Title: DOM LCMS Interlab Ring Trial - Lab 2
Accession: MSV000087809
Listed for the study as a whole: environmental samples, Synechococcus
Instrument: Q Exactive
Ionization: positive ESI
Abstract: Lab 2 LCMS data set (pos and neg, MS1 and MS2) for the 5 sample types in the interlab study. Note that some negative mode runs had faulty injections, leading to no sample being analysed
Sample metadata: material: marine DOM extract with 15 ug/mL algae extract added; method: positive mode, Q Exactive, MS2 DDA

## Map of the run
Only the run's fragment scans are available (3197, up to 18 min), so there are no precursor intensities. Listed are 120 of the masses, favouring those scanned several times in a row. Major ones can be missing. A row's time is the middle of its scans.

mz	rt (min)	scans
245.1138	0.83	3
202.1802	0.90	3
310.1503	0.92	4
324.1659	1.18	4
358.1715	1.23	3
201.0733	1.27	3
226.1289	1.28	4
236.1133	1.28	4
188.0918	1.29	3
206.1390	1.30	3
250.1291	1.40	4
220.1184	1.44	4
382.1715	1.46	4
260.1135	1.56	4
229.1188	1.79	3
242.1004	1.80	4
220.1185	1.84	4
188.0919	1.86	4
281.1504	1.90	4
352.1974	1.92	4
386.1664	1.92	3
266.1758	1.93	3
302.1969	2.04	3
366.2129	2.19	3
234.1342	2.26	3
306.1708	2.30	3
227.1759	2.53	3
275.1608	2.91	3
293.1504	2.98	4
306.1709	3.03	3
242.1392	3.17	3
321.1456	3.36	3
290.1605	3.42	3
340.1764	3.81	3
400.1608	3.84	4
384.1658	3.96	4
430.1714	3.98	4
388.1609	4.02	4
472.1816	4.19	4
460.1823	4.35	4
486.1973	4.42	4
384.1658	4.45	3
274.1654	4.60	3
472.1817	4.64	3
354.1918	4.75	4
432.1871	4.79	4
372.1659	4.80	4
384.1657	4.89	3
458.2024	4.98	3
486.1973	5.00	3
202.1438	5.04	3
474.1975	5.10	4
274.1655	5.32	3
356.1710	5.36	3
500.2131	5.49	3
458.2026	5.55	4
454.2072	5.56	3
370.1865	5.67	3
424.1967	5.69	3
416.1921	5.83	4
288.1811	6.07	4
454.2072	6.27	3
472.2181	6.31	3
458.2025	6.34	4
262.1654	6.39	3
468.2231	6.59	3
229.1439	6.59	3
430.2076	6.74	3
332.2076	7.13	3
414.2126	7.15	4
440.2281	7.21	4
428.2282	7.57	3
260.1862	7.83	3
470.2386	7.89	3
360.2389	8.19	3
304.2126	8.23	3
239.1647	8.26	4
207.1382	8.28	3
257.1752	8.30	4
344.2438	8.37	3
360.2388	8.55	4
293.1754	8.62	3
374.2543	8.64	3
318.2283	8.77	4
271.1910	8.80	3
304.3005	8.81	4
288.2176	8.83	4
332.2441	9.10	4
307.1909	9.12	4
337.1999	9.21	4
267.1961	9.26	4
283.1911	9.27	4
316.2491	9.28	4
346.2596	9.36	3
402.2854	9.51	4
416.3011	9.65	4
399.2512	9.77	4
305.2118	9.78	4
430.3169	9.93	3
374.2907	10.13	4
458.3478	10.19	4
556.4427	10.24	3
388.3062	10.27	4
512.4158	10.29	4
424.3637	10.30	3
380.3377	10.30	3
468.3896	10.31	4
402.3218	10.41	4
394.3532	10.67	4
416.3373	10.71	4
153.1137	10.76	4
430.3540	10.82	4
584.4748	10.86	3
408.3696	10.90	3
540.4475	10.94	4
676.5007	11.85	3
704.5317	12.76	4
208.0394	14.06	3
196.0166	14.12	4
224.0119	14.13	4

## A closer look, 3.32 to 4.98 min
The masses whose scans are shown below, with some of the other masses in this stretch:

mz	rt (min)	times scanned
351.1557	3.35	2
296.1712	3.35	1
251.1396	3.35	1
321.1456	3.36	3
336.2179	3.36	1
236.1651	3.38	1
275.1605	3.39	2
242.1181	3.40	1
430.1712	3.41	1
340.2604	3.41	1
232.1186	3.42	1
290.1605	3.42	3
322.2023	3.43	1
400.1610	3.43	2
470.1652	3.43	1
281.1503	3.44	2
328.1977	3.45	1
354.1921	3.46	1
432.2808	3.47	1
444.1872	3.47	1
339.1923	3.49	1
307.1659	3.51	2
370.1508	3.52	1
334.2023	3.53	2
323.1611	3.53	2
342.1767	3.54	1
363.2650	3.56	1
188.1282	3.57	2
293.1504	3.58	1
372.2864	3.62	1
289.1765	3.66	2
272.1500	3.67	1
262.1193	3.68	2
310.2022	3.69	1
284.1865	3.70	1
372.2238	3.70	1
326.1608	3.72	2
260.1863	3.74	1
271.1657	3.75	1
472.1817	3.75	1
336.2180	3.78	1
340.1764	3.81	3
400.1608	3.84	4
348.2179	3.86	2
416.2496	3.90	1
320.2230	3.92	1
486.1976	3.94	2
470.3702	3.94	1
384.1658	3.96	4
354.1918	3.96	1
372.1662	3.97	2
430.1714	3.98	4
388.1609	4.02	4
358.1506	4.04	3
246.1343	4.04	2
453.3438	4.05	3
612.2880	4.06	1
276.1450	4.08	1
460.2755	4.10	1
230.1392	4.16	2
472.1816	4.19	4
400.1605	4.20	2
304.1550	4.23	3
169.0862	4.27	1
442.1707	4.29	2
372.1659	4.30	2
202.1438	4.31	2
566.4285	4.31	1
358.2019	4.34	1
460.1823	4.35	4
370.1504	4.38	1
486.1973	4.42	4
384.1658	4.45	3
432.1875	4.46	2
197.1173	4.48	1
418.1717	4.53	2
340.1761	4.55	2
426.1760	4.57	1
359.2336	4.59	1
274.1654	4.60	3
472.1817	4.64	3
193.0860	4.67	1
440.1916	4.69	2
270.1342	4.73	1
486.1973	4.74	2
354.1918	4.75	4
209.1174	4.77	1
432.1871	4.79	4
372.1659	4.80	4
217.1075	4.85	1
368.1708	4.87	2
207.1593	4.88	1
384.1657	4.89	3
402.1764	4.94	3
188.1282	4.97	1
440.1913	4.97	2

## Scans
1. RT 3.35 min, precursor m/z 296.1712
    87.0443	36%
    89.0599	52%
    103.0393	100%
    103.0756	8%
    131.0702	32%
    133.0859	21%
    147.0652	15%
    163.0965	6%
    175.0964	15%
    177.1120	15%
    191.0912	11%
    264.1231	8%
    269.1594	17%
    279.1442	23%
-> Tentatively 1,4,7,10,13,16-hexaoxacyclooctadecan-2-one, O=C1COCCOCCOCCOCCOCCO1 (C12H22O7, [M+NH4]+). (p = 0.66).
Ranked candidates for C12H22O7 [M+NH4]+: 1,4,7,10,13,16-hexaoxacyclooctadecan-2-one, O=C1COCCOCCOCCOCCOCCO1, p=0.66 | something else, p=0.34
Annotated peaks: m/z 87.0443 C4H7O2+ | m/z 89.0599 C4H9O2+ | m/z 103.0393 C4H7O3+ | m/z 103.0756 C5H11O2+ | m/z 131.0702 C6H11O3+ | m/z 133.0859 C6H13O3+ | m/z 147.0652 C6H11O4+ | m/z 163.0965 C7H15O4+ | m/z 175.0964 C8H15O4+ | m/z 177.1120 C8H17O4+ | m/z 191.0912 C8H15O5+ | m/z 269.1594 C11H25O7+ | m/z 279.1442 C12H23O7+

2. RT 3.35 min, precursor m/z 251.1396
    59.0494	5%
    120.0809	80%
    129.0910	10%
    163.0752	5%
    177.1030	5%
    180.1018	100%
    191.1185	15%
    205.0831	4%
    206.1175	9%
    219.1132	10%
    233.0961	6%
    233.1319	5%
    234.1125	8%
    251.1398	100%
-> [M+H]+ of C13H18N2O3; a weak lead is COC(=O)C(Cc1ccccc1)NC(=O)C(C)N or something close to it. (p = 0.62). Likely class: Carboxylic acids and derivatives.
Annotated peaks: m/z 59.0494 C3H7O+ | m/z 120.0809 C8H10N+ | m/z 129.0910 C7H13O2+ | m/z 163.0752 C10H11O2+ | m/z 177.1030 C10H13N2O+ | m/z 180.1018 C10H14NO2+ | m/z 191.1185 C11H15N2O+ | m/z 206.1175 C12H16NO2+ | m/z 219.1132 C12H15N2O2+ | m/z 234.1125 C13H16NO3+ | m/z 251.1398 C13H19N2O3+ precursor

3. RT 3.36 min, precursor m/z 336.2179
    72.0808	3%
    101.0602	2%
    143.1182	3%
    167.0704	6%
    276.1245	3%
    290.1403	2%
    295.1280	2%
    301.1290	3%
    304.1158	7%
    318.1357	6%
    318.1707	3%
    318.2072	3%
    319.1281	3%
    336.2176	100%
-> Ion formula probably C19H30NO4+. Another ion of the same compound would help confirm this.

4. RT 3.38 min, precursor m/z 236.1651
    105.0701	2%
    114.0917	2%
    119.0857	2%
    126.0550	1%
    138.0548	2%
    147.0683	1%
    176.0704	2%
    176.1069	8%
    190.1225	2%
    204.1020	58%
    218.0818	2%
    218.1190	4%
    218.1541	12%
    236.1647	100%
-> Ion formula probably C14H22NO2+.

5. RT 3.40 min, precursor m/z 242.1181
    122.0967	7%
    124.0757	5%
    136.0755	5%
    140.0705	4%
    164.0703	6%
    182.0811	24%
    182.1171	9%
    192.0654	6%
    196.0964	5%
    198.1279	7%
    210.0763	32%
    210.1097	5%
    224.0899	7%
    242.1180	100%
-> Mass differences fit CO2 to 198.1279, C6H6 to 164.0703. Fragments with one fitting formula: 124.0757 C7H10NO+, 122.0967 C8H12N+.

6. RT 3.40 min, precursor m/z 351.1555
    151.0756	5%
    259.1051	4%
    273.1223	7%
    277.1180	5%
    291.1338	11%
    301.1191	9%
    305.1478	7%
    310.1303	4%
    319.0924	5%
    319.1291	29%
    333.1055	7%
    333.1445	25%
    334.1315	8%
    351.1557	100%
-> Ion formula probably C17H23N2O6+. A better scan would help confirm this. (p = 0.83).
Annotated peaks: m/z 151.0756 C9H11O2+ | m/z 259.1051 C11H17NO6+• | m/z 277.1180 C14H17N2O4+ | m/z 291.1338 C15H19N2O4+ | m/z 301.1191 C16H17N2O4+ | m/z 310.1303 C15H20NO6+ | m/z 319.1291 C16H19N2O5+ | m/z 333.1445 C17H21N2O5+ | m/z 351.1557 C17H23N2O6+ precursor

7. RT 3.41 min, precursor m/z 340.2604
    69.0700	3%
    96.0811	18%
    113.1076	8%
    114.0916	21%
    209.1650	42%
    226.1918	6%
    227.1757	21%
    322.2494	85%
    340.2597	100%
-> [M+H]+ of C18H33N3O3, probably O=C1CCCCCNC(=O)CCCCCNC(=O)CCCCCN1. (p = 0.75). Likely class: Lactams.
Ranked candidates for C18H33N3O3 [M+H]+: O=C1CCCCCNC(=O)CCCCCNC(=O)CCCCCN1, p=0.75 | something else, p=0.25
Annotated peaks: m/z 96.0811 C6H10N+ | m/z 113.1076 C6H13N2+ | m/z 114.0916 C6H12NO+ | m/z 209.1650 C12H21N2O+ | m/z 226.1918 C12H24N3O+ | m/z 227.1757 C12H23N2O2+ | m/z 322.2494 C18H32N3O2+ | m/z 340.2597 C18H34N3O3+ precursor

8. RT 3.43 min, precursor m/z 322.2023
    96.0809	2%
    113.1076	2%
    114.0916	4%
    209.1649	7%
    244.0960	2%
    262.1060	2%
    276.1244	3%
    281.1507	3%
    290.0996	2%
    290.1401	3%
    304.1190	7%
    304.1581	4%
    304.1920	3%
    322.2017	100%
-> Ion formula probably C18H28NO4+. A better scan would help confirm this.

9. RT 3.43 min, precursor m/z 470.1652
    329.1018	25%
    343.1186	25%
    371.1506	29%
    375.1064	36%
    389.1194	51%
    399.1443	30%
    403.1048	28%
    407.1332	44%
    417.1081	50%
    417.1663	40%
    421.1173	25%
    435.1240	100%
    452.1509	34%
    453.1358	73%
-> Unknown.

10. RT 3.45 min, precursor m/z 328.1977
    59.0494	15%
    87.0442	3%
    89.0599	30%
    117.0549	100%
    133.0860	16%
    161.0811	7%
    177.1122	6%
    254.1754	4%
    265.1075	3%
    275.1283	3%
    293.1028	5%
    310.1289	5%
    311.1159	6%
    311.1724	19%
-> [M+NH4]+ of C13H26O8, probably COC(=O)COCCOCCOCCOCCOCCO. (p = 0.71).
Ranked candidates for C13H26O8 [M+NH4]+: COC(=O)COCCOCCOCCOCCOCCO, p=0.71 | something else, p=0.29
Annotated peaks: m/z 59.0494 C3H7O+ | m/z 89.0599 C4H9O2+ | m/z 117.0549 C5H9O3+ | m/z 133.0860 C6H13O3+ | m/z 161.0811 C7H13O4+ | m/z 177.1122 C8H17O4+

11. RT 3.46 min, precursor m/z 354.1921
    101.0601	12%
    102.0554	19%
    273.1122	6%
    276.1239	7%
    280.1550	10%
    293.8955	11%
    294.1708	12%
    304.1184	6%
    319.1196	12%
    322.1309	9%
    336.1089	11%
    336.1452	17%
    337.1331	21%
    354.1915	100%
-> Ion formula probably C18H28NO6+. The call may need more than this one scan.

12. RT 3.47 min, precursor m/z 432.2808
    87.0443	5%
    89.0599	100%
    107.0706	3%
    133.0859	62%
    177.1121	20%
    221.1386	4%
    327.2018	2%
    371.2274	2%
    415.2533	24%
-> [M+NH4]+ of C18H38O10, probably Nonaethylene glycol, OCCOCCOCCOCCOCCOCCOCCOCCOCCO. (p = 0.88). Likely class: Organooxygen compounds.
Ranked candidates for C18H38O10 [M+NH4]+: Nonaethylene glycol, OCCOCCOCCOCCOCCOCCOCCOCCOCCO, p=0.88 | something else, p=0.12
Annotated peaks: m/z 87.0443 C4H7O2+ | m/z 89.0599 C4H9O2+ | m/z 133.0859 C6H13O3+ | m/z 177.1121 C8H17O4+ | m/z 415.2533 C18H39O10+

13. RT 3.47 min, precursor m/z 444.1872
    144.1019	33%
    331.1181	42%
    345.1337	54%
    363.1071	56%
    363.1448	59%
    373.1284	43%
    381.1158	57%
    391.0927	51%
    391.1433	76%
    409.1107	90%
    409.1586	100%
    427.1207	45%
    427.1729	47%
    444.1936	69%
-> Fragments with one fitting formula: 144.1019 C7H14NO2+.

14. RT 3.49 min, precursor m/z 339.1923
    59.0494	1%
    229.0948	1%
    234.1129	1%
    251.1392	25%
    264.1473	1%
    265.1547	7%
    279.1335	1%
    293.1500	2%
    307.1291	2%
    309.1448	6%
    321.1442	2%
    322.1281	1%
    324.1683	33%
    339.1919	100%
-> Ion formula probably C17H27N2O5+. (p = 0.79).
Annotated peaks: m/z 251.1392 C13H19N2O3+ | m/z 265.1547 C14H21N2O3+ | m/z 293.1500 C15H21N2O4+ | m/z 309.1448 C15H21N2O5+ | m/z 324.1683 C16H24N2O5+• | m/z 339.1919 C17H27N2O5+ precursor

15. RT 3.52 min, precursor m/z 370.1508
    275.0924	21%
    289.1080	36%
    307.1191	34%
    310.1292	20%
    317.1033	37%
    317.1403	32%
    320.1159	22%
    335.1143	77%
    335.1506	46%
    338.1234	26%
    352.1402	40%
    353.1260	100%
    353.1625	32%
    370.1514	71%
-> Ion formula C17H24NO8+; adduct and structure open. (p = 0.99).
Annotated peaks: m/z 275.0924 C15H15O5+ | m/z 289.1080 C16H17O5+ | m/z 307.1191 C16H19O6+ | m/z 310.1292 C15H20NO6+ | m/z 317.1033 C17H17O6+ | m/z 335.1143 C17H19O7+ | m/z 338.1234 C16H20NO7+ | m/z 352.1402 C17H22NO7+ | m/z 370.1514 C17H24NO8+ precursor

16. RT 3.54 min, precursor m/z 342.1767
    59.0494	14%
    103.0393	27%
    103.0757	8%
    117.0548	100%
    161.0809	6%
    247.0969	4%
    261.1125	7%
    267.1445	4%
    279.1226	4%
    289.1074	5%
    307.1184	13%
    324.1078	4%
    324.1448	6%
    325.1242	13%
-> [M+NH4]+ of C13H24O9; a weak lead is COC(=O)COCCOCCOCCOCCOCC(=O)O or something close to it. (p = 0.50). Likely class: Carboxylic acids and derivatives.
Ranked candidates for C13H24O9 [M+NH4]+: COC(=O)COCCOCCOCCOCCOCC(=O)O, p=0.24 | something else, p=0.76
Annotated peaks: m/z 59.0494 C3H7O+ | m/z 103.0393 C4H7O3+ | m/z 103.0757 C5H11O2+ | m/z 117.0548 C5H9O3+ | m/z 161.0809 C7H13O4+ | m/z 267.1445 C11H23O7+

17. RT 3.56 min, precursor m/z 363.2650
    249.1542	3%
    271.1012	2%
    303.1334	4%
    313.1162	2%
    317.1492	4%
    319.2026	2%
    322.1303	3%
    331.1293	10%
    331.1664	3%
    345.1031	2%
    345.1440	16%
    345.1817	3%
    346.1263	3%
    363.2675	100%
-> No annotation.

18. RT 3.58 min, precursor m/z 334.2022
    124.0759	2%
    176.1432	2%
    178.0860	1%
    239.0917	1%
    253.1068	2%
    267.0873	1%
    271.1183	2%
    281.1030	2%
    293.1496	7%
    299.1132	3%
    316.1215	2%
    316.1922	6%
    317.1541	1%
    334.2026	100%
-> Ion formula C19H28NO4+; adduct and structure open. A better scan would help confirm this.

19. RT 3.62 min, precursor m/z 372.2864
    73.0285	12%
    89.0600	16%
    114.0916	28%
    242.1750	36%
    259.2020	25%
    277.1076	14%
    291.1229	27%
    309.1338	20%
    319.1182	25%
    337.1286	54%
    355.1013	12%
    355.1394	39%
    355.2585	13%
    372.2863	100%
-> Likely formula C19H37N3O4 ([M+H]+, ion C19H38N3O4+).

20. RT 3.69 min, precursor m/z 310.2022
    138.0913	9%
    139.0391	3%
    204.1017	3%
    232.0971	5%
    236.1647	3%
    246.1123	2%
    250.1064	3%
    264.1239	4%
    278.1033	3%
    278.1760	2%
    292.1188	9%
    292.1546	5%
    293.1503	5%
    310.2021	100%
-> Ion formula probably C17H28NO4+. A better scan would help confirm this.

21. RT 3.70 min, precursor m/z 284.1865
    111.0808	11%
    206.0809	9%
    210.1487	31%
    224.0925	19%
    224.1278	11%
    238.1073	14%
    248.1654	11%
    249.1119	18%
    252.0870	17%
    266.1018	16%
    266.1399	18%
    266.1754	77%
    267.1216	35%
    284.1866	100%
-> Ion formula C15H26NO4+; adduct and structure open.

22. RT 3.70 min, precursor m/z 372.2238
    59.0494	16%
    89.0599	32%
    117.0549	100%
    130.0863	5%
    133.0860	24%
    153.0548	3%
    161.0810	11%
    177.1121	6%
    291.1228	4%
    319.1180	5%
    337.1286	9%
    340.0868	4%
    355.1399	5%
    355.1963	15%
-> [M+NH4]+ of C15H30O9, probably COC(=O)COCCOCCOCCOCCOCCOCCO. (p = 0.71). Likely class: Carboxylic acids and derivatives.
Ranked candidates for C15H30O9 [M+NH4]+: COC(=O)COCCOCCOCCOCCOCCOCCO, p=0.71 | O=C(O)CCOCCOCCOCCOCCOCCOCCO, p=0.05 | something else, p=0.24
Annotated peaks: m/z 59.0494 C3H7O+ | m/z 89.0599 C4H9O2+ | m/z 117.0549 C5H9O3+ | m/z 133.0860 C6H13O3+ | m/z 161.0810 C7H13O4+ | m/z 177.1121 C8H17O4+ | m/z 355.1963 C15H31O9+

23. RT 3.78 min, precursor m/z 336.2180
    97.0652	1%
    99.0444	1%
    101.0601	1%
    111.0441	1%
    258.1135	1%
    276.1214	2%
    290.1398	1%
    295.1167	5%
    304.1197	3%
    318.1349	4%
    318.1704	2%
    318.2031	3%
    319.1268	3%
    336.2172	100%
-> Ion formula probably C19H30NO4+.

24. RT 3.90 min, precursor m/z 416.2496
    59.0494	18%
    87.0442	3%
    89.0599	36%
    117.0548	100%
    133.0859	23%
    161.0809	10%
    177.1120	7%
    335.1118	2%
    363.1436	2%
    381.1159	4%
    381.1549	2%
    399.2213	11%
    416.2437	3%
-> [M+NH4]+ of C17H34O10; a weak lead is COC(=O)COCCOCCOCCOCCOCCOCCOCCO or something close to it. (p = 0.52). Likely class: Carboxylic acids and derivatives.
Ranked candidates for C17H34O10 [M+NH4]+: COC(=O)COCCOCCOCCOCCOCCOCCOCCO, p=0.38 | something else, p=0.62
Annotated peaks: m/z 59.0494 C3H7O+ | m/z 89.0599 C4H9O2+ | m/z 117.0548 C5H9O3+ | m/z 133.0859 C6H13O3+ | m/z 161.0809 C7H13O4+ | m/z 177.1120 C8H17O4+ | m/z 399.2213 C17H35O10+

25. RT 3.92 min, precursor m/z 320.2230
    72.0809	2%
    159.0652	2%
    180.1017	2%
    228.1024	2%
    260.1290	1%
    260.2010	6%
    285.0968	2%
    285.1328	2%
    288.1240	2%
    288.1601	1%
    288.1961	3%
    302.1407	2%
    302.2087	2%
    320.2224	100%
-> Ion formula probably C19H30NO3+. (p = 0.72).
Annotated peaks: m/z 72.0809 C4H10N+ | m/z 180.1017 C10H14NO2+ | m/z 260.2010 C17H26NO+ | m/z 288.1961 C18H26NO2+ | m/z 320.2224 C19H30NO3+ precursor

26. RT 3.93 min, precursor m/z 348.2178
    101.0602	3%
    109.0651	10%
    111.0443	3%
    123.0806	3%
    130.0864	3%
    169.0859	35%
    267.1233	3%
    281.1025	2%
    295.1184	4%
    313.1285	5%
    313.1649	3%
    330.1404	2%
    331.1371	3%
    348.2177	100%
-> Ion formula probably C20H30NO4+. (p = 0.75).
Annotated peaks: m/z 101.0602 C5H9O2+ | m/z 109.0651 C7H9O+ | m/z 111.0443 C6H7O2+ | m/z 130.0864 C6H12NO2+ | m/z 169.0859 C9H13O3+ | m/z 348.2177 C20H30NO4+ precursor

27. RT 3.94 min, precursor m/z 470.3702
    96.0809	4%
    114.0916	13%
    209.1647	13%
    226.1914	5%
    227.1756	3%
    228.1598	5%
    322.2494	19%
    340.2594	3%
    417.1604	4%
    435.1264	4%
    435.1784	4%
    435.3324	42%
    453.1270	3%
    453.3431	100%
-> Tentatively O=C1CCCCCNC(=O)CCCCCNC(=O)CCCCCNC(=O)CCCCCN1 (C24H44N4O4, [M+NH4]+). (p = 0.61).
Ranked candidates for C24H44N4O4 [M+NH4]+: O=C1CCCCCNC(=O)CCCCCNC(=O)CCCCCNC(=O)CCCCCN1, p=0.61 | something else, p=0.39
Annotated peaks: m/z 96.0809 C6H10N+ | m/z 114.0916 C6H12NO+ | m/z 209.1647 C12H21N2O+ | m/z 226.1914 C12H24N3O+ | m/z 228.1598 C12H22NO3+ | m/z 322.2494 C18H32N3O2+ | m/z 435.3324 C24H43N4O3+ | m/z 453.3431 C24H45N4O4+

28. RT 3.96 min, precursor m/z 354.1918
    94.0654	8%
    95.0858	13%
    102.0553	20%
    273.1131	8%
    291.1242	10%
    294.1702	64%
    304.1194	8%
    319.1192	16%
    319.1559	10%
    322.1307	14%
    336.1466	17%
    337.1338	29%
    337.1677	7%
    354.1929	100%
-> Mass differences fit C2H4O2 to 294.1702. Fragments with one fitting formula: 102.0553 C4H8NO2+, 95.0858 C7H11+, 94.0654 C6H8N+.

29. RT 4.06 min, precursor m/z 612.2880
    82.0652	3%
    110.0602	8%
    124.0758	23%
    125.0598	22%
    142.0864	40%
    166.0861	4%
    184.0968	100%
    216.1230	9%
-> Formula candidates: C26H46NO15+, score 0.83. Assuming C26H46NO15+: assigned ions: 216.1230 C10H18NO4+, 184.0968 C9H14NO3+, 166.0861 C9H12NO2+, 125.0598 C7H9O2+.

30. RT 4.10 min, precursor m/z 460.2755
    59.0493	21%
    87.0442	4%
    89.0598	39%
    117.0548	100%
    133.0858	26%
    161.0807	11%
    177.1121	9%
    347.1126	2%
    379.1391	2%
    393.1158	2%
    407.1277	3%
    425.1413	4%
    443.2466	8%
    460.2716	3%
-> [M+NH4]+ of C19H38O11, probably COC(=O)COCCOCCOCCOCCOCCOCCOCCOCCO. (p = 0.72). Likely class: Carboxylic acids and derivatives.
Ranked candidates for C19H38O11 [M+NH4]+: COC(=O)COCCOCCOCCOCCOCCOCCOCCOCCO, p=0.72 | O=C(O)CCOCCOCCOCCOCCOCCOCCOCCOCCO, p=0.05 | something else, p=0.23
Annotated peaks: m/z 59.0493 C3H7O+ | m/z 89.0598 C4H9O2+ | m/z 117.0548 C5H9O3+ | m/z 133.0858 C6H13O3+ | m/z 161.0807 C7H13O4+ | m/z 177.1121 C8H17O4+ | m/z 460.2716 C19H42NO11+ precursor

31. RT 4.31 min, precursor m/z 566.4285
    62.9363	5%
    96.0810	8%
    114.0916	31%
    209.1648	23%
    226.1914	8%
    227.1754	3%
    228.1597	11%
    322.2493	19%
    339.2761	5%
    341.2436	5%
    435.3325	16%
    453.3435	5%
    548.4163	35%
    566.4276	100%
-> Tentatively O=C1CCCCCNC(=O)CCCCCNC(=O)CCCCCNC(=O)CCCCCNC(=O)CCCCCN1 (C30H55N5O5, [M+H]+). (p = 0.58).
Ranked candidates for C30H55N5O5 [M+H]+: O=C1CCCCCNC(=O)CCCCCNC(=O)CCCCCNC(=O)CCCCCNC(=O)CCCCCN1, p=0.58 | something else, p=0.42
Annotated peaks: m/z 96.0810 C6H10N+ | m/z 114.0916 C6H12NO+ | m/z 209.1648 C12H21N2O+ | m/z 226.1914 C12H24N3O+ | m/z 227.1754 C12H23N2O2+ | m/z 228.1597 C12H22NO3+ | m/z 322.2493 C18H32N3O2+ | m/z 339.2761 C18H35N4O2+ | m/z 341.2436 C18H33N2O4+ | m/z 435.3325 C24H43N4O3+ | m/z 453.3435 C24H45N4O4+ | m/z 548.4163 C30H54N5O4+ | m/z 566.4276 C30H56N5O5+ precursor

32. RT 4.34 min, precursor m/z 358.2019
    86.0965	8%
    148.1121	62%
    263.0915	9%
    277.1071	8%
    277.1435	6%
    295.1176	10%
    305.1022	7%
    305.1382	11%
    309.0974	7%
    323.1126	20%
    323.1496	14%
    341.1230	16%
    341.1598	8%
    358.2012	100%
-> Ion formula probably C21H28NO4+. The call may need more than this one scan.

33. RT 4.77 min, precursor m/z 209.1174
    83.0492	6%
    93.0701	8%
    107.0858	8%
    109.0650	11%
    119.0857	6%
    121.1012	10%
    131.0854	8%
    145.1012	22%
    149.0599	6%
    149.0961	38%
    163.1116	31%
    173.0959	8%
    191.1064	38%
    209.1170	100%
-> Ion formula C12H17O3+; adduct and structure open. (p = 1.00).
Annotated peaks: m/z 83.0492 C5H7O+ | m/z 93.0701 C7H9+ | m/z 107.0858 C8H11+ | m/z 109.0650 C7H9O+ | m/z 119.0857 C9H11+ | m/z 131.0854 C10H11+ | m/z 145.1012 C11H13+ | m/z 149.0599 C9H9O2+ | m/z 149.0961 C10H13O+ | m/z 163.1116 C11H15O+ | m/z 173.0959 C12H13O+ | m/z 191.1064 C12H15O2+ | m/z 209.1170 C12H17O3+ precursor

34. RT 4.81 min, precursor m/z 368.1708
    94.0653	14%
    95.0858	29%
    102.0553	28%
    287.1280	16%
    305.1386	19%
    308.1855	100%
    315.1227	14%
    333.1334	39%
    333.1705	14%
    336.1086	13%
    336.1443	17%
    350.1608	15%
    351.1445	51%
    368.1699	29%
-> Ion formula C18H26NO7+; adduct and structure open. (p = 1.00).
Annotated peaks: m/z 95.0858 C7H11+ | m/z 287.1280 C17H19O4+ | m/z 305.1386 C17H21O5+ | m/z 315.1227 C18H19O5+ | m/z 333.1334 C18H21O6+ | m/z 336.1443 C17H22NO6+ | m/z 350.1608 C18H24NO6+ | m/z 351.1445 C18H23O7+ | m/z 368.1699 C18H26NO7+ precursor

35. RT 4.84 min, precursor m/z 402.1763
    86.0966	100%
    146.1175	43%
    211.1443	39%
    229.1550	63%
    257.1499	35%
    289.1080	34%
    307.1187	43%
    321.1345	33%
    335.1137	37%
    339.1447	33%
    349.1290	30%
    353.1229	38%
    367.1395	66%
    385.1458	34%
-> Ion formula C18H28NO9+; adduct and structure open. (p = 0.99).
Annotated peaks: m/z 289.1080 C16H17O5+ | m/z 307.1187 C16H19O6+ | m/z 321.1345 C17H21O6+ | m/z 335.1137 C17H19O7+ | m/z 339.1447 C17H23O7+ | m/z 349.1290 C18H21O7+ | m/z 353.1229 C17H21O8+ | m/z 367.1395 C18H23O8+

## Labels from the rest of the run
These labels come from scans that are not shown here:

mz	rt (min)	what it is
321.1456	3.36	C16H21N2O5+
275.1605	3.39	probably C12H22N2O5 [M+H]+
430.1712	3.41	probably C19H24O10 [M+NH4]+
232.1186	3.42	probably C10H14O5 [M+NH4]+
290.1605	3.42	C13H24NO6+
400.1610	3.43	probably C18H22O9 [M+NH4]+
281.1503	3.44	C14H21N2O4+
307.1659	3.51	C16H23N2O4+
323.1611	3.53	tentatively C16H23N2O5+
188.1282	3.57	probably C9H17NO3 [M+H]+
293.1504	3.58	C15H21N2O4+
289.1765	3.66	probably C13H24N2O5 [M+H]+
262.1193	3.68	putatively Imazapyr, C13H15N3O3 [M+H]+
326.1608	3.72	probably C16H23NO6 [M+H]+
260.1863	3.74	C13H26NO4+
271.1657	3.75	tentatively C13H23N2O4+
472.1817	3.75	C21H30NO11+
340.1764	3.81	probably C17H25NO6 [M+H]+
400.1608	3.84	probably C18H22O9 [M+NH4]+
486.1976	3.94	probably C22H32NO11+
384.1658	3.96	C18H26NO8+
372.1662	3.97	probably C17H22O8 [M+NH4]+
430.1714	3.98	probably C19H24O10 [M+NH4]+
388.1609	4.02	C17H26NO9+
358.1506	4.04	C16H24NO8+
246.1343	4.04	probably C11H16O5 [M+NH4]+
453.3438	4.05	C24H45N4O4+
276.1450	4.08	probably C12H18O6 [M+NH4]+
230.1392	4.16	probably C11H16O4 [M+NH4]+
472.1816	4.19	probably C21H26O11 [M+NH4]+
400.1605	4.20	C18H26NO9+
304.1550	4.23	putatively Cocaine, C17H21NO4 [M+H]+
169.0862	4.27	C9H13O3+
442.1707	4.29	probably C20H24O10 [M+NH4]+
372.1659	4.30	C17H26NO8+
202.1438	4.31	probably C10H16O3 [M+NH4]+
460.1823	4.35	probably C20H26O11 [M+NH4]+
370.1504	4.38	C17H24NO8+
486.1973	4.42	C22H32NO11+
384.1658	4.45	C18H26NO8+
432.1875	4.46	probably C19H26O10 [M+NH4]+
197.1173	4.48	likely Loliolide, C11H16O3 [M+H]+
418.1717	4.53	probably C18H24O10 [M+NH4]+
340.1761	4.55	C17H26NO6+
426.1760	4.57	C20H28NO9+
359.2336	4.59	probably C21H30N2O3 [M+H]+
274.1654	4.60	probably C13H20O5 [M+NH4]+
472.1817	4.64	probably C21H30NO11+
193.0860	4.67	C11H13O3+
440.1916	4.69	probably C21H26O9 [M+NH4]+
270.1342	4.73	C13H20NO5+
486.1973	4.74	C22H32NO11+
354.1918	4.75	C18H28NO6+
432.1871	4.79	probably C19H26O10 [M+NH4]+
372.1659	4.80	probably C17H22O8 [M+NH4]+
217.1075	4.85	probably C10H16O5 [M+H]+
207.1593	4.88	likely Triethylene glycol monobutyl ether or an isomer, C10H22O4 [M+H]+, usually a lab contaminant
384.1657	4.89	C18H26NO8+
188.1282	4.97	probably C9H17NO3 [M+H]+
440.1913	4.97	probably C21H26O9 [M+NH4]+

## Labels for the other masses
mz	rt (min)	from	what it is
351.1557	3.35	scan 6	tentatively C17H23N2O6+
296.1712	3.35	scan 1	tentatively 1,4,7,10,13,16-hexaoxacyclooctadecan-2-one, C12H22O7 [M+NH4]+, usually a lab contaminant
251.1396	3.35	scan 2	tentatively COC(=O)C(Cc1ccccc1)NC(=O)C(C)N or an isomer, C13H18N2O3 [M+H]+
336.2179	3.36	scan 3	tentatively C19H30NO4+
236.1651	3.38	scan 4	tentatively C14H22NO2+
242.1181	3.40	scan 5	no label
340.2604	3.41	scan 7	likely O=C1CCCCCNC(=O)CCCCCNC(=O)CCCCCN1, C18H33N3O3 [M+H]+, usually a lab contaminant
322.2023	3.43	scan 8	tentatively C18H28NO4+
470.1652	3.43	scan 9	no label
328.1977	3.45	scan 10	likely COC(=O)COCCOCCOCCOCCOCCO, C13H26O8 [M+NH4]+, usually a lab contaminant
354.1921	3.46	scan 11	tentatively C18H28NO6+
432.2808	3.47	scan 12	likely Nonaethylene glycol, C18H38O10 [M+NH4]+, usually a lab contaminant
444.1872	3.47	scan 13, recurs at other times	no label (perhaps background, or a peak's tail)
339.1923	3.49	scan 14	tentatively C17H27N2O5+
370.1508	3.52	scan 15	C17H24NO8+
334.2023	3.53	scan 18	probably C19H28NO4+
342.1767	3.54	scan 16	tentatively COC(=O)COCCOCCOCCOCCOCC(=O)O or an isomer, C13H24O9 [M+NH4]+, usually a lab contaminant
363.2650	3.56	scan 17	no label
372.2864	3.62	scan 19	probably C19H37N3O4 [M+H]+
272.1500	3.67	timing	probably [M+H-NH3]+ of the molecule that gives 289.1765 (C13H24N2O5)
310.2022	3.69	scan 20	tentatively C17H28NO4+
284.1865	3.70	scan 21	probably C15H26NO4+
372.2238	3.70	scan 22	likely COC(=O)COCCOCCOCCOCCOCCOCCO, C15H30O9 [M+NH4]+, usually a lab contaminant
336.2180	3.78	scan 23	tentatively C19H30NO4+
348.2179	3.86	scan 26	tentatively C20H30NO4+
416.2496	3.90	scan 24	tentatively COC(=O)COCCOCCOCCOCCOCCOCCOCCO or an isomer, C17H34O10 [M+NH4]+, usually a lab contaminant
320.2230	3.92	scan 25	tentatively C19H30NO3+
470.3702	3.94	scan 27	tentatively O=C1CCCCCNC(=O)CCCCCNC(=O)CCCCCNC(=O)CCCCCN1, C24H44N4O4 [M+NH4]+, usually a lab contaminant
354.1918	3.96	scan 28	no label
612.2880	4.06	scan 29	no label
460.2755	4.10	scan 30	likely COC(=O)COCCOCCOCCOCCOCCOCCOCCOCCO, C19H38O11 [M+NH4]+, usually a lab contaminant
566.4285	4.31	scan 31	tentatively O=C1CCCCCNC(=O)CCCCCNC(=O)CCCCCNC(=O)CCCCCNC(=O)CCCCCN1, C30H55N5O5 [M+H]+, usually a lab contaminant
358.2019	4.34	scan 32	tentatively C21H28NO4+
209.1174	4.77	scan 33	C12H17O3+
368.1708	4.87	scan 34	C18H26NO7+
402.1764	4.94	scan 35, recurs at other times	C18H28NO9+ (perhaps background, or a peak's tail)

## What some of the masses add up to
- At 3.66 min, 2 masses probably come from one molecule, C13H24N2O5: 289.1765 [M+H]+ and 272.1500 [M+H-NH3]+.